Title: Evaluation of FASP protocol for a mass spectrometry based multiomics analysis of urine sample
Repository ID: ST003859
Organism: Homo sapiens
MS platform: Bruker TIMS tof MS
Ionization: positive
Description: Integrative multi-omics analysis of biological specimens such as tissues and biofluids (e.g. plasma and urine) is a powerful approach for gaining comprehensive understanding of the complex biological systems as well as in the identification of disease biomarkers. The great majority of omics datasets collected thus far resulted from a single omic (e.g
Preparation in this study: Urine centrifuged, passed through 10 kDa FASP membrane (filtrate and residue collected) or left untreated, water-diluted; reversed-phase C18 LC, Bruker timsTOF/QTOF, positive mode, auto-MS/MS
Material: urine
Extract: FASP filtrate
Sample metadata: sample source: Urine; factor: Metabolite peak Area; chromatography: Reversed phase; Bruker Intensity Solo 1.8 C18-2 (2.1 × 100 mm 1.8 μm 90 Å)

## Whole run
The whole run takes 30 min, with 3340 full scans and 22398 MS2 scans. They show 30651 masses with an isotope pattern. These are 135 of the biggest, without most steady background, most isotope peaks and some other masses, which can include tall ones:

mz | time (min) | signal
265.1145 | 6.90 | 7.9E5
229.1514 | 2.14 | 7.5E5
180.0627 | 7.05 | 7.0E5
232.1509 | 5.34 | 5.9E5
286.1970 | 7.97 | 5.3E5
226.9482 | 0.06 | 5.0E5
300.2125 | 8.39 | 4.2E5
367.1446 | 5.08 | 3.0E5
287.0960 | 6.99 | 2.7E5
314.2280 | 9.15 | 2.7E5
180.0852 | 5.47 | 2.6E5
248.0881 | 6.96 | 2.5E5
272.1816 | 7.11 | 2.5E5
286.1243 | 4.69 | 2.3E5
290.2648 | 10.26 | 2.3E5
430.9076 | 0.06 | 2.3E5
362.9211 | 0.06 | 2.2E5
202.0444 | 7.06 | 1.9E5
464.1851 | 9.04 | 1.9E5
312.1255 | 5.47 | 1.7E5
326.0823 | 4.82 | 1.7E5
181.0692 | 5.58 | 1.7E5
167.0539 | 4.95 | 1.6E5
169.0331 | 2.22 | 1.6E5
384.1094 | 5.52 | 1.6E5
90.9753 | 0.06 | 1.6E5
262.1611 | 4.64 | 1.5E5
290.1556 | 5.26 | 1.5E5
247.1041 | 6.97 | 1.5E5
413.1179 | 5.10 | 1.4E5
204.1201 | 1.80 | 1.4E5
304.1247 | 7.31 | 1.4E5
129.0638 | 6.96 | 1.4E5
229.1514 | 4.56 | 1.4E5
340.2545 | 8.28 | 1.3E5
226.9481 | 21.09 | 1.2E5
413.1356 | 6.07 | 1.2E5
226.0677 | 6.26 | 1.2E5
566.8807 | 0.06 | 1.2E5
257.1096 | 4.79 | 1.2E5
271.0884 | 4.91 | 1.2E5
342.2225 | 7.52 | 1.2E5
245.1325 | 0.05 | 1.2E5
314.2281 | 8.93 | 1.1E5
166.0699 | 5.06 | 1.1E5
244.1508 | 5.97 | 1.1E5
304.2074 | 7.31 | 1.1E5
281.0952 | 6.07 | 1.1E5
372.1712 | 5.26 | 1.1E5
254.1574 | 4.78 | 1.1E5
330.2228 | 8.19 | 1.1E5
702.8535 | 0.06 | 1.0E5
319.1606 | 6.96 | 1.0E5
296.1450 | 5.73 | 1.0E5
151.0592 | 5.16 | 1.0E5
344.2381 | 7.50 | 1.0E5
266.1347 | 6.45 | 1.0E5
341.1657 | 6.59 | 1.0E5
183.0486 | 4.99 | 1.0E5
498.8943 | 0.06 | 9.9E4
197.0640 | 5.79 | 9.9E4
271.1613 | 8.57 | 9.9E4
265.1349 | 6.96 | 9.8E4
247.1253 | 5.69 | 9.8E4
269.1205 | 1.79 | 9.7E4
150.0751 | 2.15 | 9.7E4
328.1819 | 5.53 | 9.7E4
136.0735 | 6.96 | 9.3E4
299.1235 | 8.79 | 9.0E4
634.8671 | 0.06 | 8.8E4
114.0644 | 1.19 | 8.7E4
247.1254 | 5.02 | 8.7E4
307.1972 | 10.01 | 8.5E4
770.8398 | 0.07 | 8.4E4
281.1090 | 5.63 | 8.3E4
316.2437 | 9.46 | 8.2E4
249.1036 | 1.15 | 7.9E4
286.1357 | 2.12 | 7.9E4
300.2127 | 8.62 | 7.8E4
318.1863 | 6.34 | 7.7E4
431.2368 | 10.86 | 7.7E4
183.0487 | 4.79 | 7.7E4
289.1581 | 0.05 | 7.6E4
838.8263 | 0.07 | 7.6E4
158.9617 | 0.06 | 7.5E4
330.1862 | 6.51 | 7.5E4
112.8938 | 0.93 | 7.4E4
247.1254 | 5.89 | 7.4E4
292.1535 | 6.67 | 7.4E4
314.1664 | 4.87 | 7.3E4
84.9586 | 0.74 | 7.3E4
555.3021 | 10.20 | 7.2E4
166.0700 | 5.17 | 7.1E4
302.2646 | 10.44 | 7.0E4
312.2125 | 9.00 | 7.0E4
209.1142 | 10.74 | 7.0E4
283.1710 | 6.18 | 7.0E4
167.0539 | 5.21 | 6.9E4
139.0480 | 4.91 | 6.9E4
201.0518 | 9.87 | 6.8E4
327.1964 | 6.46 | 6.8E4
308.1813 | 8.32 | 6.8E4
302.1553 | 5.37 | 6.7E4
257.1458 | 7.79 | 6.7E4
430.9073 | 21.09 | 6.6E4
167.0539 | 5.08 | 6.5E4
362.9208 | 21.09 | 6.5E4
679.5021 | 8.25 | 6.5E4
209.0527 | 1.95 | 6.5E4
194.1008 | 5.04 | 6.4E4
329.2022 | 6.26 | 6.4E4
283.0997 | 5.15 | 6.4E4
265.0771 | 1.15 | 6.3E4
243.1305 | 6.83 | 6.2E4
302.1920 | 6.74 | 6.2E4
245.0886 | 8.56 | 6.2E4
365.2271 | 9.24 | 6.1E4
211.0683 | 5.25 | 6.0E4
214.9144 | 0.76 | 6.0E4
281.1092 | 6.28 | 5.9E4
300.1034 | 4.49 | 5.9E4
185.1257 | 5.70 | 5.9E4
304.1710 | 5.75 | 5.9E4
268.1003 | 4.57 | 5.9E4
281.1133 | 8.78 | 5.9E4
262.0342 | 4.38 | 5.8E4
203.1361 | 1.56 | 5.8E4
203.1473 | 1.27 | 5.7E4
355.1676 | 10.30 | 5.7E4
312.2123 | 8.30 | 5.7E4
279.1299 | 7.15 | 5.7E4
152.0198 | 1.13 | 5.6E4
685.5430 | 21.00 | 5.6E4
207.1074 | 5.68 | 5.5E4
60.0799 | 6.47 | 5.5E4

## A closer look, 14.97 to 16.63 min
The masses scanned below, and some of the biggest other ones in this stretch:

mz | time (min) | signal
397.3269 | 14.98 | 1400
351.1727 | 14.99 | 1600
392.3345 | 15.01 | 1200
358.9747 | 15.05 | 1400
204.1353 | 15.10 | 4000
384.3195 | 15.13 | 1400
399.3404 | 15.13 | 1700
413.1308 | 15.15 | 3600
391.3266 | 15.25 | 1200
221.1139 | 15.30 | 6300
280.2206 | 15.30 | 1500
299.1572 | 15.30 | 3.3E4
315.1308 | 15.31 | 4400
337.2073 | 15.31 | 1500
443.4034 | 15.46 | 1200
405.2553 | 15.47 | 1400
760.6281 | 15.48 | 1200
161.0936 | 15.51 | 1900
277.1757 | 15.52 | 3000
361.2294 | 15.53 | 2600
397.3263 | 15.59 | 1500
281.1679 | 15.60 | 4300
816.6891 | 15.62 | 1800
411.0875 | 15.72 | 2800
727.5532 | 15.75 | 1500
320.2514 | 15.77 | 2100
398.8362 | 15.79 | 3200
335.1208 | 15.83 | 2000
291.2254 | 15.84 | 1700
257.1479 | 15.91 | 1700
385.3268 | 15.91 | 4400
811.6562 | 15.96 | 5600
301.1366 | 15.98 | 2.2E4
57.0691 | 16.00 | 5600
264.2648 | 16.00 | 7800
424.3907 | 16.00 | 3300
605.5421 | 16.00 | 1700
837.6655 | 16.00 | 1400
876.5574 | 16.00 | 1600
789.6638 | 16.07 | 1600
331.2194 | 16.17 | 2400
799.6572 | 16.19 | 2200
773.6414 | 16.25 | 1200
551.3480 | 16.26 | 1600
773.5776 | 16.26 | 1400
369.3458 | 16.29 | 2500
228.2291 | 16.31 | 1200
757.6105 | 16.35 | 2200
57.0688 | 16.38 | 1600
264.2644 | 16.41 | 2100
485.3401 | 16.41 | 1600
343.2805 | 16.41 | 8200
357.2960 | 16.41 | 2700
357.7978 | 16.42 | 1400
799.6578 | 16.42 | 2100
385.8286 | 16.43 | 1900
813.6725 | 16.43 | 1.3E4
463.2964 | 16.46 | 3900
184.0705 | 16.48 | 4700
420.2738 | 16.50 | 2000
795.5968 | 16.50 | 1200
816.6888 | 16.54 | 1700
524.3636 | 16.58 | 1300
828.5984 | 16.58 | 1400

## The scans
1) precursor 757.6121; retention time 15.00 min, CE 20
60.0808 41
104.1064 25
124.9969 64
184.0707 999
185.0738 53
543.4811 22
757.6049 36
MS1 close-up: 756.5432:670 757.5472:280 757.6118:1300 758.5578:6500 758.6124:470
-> Likely formula C43H85N2O6P ([M+H]+, ion C43H86N2O6P+). Estimated probability 0.98.
Peaks:
- 60.0808 C3H10N+
- 124.9969 C4HN2O3+
- 184.0707 C5H15NO4P+

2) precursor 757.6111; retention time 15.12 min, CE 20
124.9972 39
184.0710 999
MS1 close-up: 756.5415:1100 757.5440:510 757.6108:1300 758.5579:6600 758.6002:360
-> Likely formula C43H85N2O6P ([M+H]+, ion C43H86N2O6P+). Estimated probability 0.99. Likely class: Sphingolipids.
Peaks:
- 184.0710 C5H15NO4P+

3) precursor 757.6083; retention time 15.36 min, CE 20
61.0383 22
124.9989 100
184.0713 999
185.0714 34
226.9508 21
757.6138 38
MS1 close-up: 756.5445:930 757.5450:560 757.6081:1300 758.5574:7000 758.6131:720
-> Lipid SM 38:2;O2 (C43H85N2O6P, [M+H]+); chains and positions are not fixed. Estimated probability 0.92.
Peaks:
- 184.0713 C5H15NO4P+
- 757.6138 C43H86N2O6P+ precursor

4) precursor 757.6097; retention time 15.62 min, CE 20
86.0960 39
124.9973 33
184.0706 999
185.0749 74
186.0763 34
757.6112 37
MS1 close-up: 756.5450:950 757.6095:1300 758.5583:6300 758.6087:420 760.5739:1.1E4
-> Likely formula C43H85N2O6P ([M+H]+, ion C43H86N2O6P+). Estimated probability 0.98. Likely class: Sphingolipids.
Peaks:
- 184.0706 C5H15NO4P+
- 757.6112 C43H86N2O6P+ precursor

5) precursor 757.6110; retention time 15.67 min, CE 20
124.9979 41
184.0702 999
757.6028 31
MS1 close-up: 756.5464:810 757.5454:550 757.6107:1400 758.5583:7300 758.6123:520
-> Lipid SM 38:2;O2 (C43H85N2O6P, [M+H]+); chains and positions are not fixed. Estimated probability 0.94.
Peaks:
- 184.0702 C5H15NO4P+

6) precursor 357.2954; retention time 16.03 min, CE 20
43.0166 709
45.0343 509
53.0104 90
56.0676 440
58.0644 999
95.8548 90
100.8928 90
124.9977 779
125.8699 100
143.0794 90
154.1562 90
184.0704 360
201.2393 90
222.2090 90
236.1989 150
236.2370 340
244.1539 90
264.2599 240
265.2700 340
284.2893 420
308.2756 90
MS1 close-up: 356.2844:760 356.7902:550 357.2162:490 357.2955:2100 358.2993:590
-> Fragments with one fitting formula: 58.0644 C3H8N+, 45.0343 C2H5O+, 43.0166 C2H3O+.

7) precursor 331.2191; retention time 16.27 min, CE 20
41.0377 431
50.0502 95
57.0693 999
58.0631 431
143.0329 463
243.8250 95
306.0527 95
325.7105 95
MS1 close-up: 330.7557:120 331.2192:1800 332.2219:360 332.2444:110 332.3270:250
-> Fragments with one fitting formula: 58.0631 C3H8N+, 57.0693 C4H9+, 41.0377 C3H5+.

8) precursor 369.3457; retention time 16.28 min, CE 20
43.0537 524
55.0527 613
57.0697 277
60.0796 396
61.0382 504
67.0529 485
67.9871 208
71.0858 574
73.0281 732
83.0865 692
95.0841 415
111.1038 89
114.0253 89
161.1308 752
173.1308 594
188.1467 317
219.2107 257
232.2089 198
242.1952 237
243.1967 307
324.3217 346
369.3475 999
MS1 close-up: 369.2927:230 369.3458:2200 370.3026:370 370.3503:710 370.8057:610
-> Tentative composition C27H45+. A better scan would help confirm this. Estimated probability 0.78.
Peaks:
- 43.0537 C3H7+
- 55.0527 C4H7+
- 57.0697 C4H9+
- 67.0529 C5H7+
- 71.0858 C5H11+
- 83.0865 C6H11+
- 95.0841 C7H11+
- 161.1308 C12H17+
- 173.1308 C13H17+
- 219.2107 C16H27+
- 369.3475 C27H45+ precursor

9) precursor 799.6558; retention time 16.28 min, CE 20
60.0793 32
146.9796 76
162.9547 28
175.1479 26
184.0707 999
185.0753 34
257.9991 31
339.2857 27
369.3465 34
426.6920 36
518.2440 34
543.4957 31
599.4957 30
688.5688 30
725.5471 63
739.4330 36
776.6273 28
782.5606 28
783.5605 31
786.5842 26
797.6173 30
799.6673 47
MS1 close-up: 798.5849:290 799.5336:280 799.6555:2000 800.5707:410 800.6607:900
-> Likely the lipid SM 41:2;O2 (C46H91N2O6P, [M+H]+). A better scan would help confirm this. Estimated probability 0.81.
Peaks:
- 184.0707 C5H15NO4P+
- 799.6673 C46H92N2O6P+ precursor

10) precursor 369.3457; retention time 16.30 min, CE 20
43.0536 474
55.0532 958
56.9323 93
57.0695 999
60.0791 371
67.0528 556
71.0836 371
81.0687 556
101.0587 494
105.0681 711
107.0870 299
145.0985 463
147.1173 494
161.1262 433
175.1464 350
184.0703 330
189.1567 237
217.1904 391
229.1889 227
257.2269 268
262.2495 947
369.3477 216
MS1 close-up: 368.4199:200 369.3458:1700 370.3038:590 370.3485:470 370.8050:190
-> Ranked ion formulas (unconfirmed): C22H45N2O2+ 0.54. The first would be C22H44N2O2 as [M+H]+. Under C22H45N2O2+: peaks explained: 229.1889 C12H25N2O2+, 217.1904 C11H25N2O2+, 189.1567 C9H21N2O2+, 175.1464 C13H19+, 161.1262 C7H17N2O2+, 147.1173 C11H15+, 105.0681 C8H9+, 101.0587 C5H9O2+, 81.0687 C6H9+, 71.0836 C5H11+, 67.0528 C5H7+, 60.0791 C3H10N+, 57.0695 C4H9+, 55.0532 C4H7+, 43.0536 C3H7+.

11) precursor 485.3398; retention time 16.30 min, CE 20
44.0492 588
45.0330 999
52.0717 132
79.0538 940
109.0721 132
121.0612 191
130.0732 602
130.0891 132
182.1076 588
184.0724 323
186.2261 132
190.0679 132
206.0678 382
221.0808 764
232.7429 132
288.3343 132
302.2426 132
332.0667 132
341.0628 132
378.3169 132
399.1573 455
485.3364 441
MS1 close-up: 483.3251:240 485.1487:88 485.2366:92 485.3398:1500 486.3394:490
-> Fragments with one fitting formula: 45.0330 C2H5O+, 44.0492 C2H6N+.

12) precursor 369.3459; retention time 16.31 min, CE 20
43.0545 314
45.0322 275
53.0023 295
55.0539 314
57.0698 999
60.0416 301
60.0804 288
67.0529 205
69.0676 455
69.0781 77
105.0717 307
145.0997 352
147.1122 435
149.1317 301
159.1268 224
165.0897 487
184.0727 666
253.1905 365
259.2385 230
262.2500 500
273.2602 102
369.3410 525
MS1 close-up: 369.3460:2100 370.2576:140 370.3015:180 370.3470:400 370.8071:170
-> Fragments with one fitting formula: 60.0804 C3H10N+, 57.0698 C4H9+, 55.0539 C4H7+, 45.0322 C2H5O+, 43.0545 C3H7+.

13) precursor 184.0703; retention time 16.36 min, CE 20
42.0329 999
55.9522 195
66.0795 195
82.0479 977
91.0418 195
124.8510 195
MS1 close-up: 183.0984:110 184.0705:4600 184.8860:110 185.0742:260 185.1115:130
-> Tentative composition C5H15NO4P+. May be an in-source fragment. Some main peaks are unassigned, so the spectrum may be mixed.

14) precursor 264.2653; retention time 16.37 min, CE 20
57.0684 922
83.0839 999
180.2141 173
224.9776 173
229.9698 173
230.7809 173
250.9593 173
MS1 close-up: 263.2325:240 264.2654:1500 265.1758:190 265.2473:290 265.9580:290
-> Ranked ion formulas (unconfirmed): C18H34N+ 0.60. Under C18H34N+: assigned product ions: 83.0839 C6H11+, 57.0684 C4H9+.

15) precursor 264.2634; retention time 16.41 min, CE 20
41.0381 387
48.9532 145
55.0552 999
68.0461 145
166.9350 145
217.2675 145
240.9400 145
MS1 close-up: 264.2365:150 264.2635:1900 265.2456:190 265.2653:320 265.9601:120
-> Fragments with one fitting formula: 55.0552 C4H7+, 41.0381 C3H5+.

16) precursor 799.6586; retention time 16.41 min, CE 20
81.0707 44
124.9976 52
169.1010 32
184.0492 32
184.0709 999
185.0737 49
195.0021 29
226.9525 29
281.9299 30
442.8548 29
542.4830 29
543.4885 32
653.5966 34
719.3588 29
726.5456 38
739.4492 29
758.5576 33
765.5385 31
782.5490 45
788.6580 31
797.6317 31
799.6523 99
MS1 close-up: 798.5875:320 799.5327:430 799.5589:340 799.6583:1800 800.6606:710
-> Likely formula C46H91N2O6P ([M+H]+, ion C46H92N2O6P+). Estimated probability 0.79.
Peaks:
- 81.0707 C6H9+
- 184.0709 C5H15NO4P+

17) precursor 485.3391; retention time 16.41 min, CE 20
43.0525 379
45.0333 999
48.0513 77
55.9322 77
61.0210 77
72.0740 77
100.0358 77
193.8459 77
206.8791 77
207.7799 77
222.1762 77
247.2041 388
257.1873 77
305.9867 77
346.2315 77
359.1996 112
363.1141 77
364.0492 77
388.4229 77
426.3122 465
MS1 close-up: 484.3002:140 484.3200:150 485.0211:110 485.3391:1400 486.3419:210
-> Fragments with one fitting formula: 45.0333 C2H5O+, 43.0525 C3H7+.

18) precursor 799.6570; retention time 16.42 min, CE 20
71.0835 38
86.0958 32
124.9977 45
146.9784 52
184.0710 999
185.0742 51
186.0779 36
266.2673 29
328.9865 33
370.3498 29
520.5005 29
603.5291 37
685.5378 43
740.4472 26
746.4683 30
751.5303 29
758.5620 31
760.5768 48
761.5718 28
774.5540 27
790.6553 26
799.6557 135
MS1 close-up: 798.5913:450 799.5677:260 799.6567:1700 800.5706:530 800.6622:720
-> Likely the lipid SM 41:2;O2 (C46H91N2O6P, [M+H]+). Estimated probability 0.75.
Peaks:
- 184.0710 C5H15NO4P+
- 799.6557 C46H92N2O6P+ precursor

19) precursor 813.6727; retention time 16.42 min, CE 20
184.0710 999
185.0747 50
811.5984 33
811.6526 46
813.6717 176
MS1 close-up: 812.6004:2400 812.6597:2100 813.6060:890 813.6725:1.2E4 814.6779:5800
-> Likely the lipid SM 42:2;O2 (C47H93N2O6P, [M+H]+). A better scan would help confirm this. Estimated probability 0.85.
Peaks:
- 184.0710 C5H15NO4P+
- 813.6717 C47H94N2O6P+ precursor

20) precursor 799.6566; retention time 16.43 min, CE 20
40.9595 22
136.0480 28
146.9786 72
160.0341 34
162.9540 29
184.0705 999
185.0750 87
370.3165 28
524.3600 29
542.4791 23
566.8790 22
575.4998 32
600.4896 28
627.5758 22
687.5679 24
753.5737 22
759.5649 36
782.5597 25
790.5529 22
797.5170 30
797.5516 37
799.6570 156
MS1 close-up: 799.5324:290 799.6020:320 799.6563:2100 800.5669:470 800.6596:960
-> Likely formula C46H91N2O6P ([M+H]+, ion C46H92N2O6P+). A better scan would help confirm this. Estimated probability 0.73.
Peaks:
- 184.0705 C5H15NO4P+
- 799.6570 C46H92N2O6P+ precursor

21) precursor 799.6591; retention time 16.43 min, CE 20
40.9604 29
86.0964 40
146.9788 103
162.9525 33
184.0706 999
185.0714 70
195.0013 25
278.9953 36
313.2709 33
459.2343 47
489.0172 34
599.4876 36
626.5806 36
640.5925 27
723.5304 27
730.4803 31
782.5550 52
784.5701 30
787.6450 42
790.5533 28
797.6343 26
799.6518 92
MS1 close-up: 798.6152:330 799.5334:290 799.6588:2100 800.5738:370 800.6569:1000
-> A weak lead: SM 41:2;O2, C46H91N2O6P, [M+H]+. Estimated probability 0.63.
Peaks:
- 184.0706 C5H15NO4P+

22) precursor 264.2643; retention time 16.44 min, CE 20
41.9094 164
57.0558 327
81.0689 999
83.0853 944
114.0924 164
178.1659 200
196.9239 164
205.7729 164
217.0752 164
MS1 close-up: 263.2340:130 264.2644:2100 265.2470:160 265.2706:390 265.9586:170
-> Ranked ion formulas (unconfirmed): C18H34N+ 0.35.

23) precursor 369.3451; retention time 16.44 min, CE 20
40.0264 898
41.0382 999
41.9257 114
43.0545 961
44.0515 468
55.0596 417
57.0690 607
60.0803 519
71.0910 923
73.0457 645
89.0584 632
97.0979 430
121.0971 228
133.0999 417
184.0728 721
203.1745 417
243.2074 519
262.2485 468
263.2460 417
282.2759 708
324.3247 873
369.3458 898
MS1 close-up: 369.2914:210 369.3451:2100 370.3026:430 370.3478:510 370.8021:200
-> Mass differences fit CH3NO to 324.3247. Fragments with one fitting formula: 89.0584 C4H9O2+, 60.0803 C3H10N+, 57.0690 C4H9+, 43.0545 C3H7+, 41.0382 C3H5+. Commonly read as 89.0584 (polyethylene glycol unit), though other structures fit.

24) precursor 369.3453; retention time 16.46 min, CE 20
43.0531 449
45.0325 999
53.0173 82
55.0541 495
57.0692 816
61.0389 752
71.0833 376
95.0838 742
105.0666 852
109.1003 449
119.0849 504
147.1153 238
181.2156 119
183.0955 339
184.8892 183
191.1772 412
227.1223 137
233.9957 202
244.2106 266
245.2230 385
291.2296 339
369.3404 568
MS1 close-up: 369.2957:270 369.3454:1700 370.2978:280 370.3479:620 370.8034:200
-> Ranked ion formulas (unconfirmed): C22H45N2O2+ 0.62. The first would be C22H44N2O2 as [M+H]+. Under C22H45N2O2+: peaks explained: 245.2230 C13H29N2O2+, 191.1772 C14H23+, 147.1153 C11H15+, 119.0849 C9H11+, 109.1003 C8H13+, 105.0666 C3H9N2O2+, 95.0838 C7H11+, 71.0833 C5H11+, 57.0692 C4H9+, 55.0541 C4H7+, 45.0325 C2H5O+, 43.0531 C3H7+.

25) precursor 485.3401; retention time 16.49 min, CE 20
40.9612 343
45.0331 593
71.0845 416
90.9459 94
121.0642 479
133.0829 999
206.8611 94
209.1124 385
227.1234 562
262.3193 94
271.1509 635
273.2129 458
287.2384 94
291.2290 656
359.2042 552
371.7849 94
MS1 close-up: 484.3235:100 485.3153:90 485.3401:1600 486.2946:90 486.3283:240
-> Fragments with one fitting formula: 71.0845 C5H11+, 45.0331 C2H5O+.

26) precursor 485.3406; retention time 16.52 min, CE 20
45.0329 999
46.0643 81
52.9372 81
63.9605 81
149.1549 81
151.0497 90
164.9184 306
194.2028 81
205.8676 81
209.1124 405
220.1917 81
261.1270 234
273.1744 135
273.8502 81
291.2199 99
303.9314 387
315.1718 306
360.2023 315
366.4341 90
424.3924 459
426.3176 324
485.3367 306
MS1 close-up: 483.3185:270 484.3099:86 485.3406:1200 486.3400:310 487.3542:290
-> Fragments with one fitting formula: 46.0643 C2H8N+, 45.0329 C2H5O+.

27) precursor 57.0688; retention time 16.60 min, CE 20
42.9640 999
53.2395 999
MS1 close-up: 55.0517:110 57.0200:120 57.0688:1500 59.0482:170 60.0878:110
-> Tentative composition C4H9+. May be an in-source fragment. Some main peaks are unassigned, so the spectrum may be mixed.

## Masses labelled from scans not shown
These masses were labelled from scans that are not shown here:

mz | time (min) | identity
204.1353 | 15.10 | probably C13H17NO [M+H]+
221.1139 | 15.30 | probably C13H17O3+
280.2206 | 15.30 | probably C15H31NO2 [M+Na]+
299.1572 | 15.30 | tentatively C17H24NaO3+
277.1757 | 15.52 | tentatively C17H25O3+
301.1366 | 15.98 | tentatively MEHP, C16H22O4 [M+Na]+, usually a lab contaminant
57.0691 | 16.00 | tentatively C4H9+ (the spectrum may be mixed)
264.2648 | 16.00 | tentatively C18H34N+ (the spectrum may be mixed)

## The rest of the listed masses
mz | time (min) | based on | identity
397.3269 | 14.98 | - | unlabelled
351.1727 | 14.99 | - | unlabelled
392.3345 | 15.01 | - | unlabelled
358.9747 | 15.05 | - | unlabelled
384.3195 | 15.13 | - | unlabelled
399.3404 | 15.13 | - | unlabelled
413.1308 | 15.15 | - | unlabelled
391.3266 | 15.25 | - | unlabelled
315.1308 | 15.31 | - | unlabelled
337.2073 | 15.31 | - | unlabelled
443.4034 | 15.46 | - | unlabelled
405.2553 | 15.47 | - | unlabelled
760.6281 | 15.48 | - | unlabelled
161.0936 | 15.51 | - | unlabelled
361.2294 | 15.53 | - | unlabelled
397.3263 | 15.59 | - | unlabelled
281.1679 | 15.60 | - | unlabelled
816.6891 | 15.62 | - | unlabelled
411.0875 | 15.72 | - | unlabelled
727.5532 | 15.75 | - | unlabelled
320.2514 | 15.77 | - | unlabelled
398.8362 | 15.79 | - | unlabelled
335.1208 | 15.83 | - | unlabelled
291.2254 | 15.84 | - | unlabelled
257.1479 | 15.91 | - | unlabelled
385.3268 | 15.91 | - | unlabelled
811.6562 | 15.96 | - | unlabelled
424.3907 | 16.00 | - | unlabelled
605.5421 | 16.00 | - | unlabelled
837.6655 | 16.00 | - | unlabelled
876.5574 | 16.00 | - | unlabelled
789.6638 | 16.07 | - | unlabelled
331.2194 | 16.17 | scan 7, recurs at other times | unlabelled (perhaps background, or a peak's tail)
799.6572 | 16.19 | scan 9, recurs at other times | likely SM 41:2;O2, C46H91N2O6P [M+H]+ (perhaps background, or a peak's tail)
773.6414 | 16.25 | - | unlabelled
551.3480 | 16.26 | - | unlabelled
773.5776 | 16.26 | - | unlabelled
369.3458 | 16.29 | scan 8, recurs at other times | tentatively C27H45+ (perhaps background, or a peak's tail)
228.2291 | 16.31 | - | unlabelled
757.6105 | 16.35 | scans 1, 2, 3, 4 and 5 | SM 38:2;O2, C43H85N2O6P [M+H]+
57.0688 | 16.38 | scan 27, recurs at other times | tentatively C4H9+ (the spectrum may be mixed) (perhaps background, or a peak's tail)
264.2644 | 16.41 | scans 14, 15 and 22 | unlabelled
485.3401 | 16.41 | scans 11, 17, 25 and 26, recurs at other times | unlabelled (perhaps background, or a peak's tail)
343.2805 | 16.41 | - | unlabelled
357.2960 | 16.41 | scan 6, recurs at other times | unlabelled (perhaps background, or a peak's tail)
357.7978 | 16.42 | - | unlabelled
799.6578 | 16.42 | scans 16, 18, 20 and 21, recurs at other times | likely SM 41:2;O2, C46H91N2O6P [M+H]+ (perhaps background, or a peak's tail)
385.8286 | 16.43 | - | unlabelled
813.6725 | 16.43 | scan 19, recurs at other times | likely SM 42:2;O2, C47H93N2O6P [M+H]+ (perhaps background, or a peak's tail)
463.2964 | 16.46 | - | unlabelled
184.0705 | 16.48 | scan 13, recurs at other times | tentatively C5H15NO4P+ (the spectrum may be mixed) (perhaps background, or a peak's tail)
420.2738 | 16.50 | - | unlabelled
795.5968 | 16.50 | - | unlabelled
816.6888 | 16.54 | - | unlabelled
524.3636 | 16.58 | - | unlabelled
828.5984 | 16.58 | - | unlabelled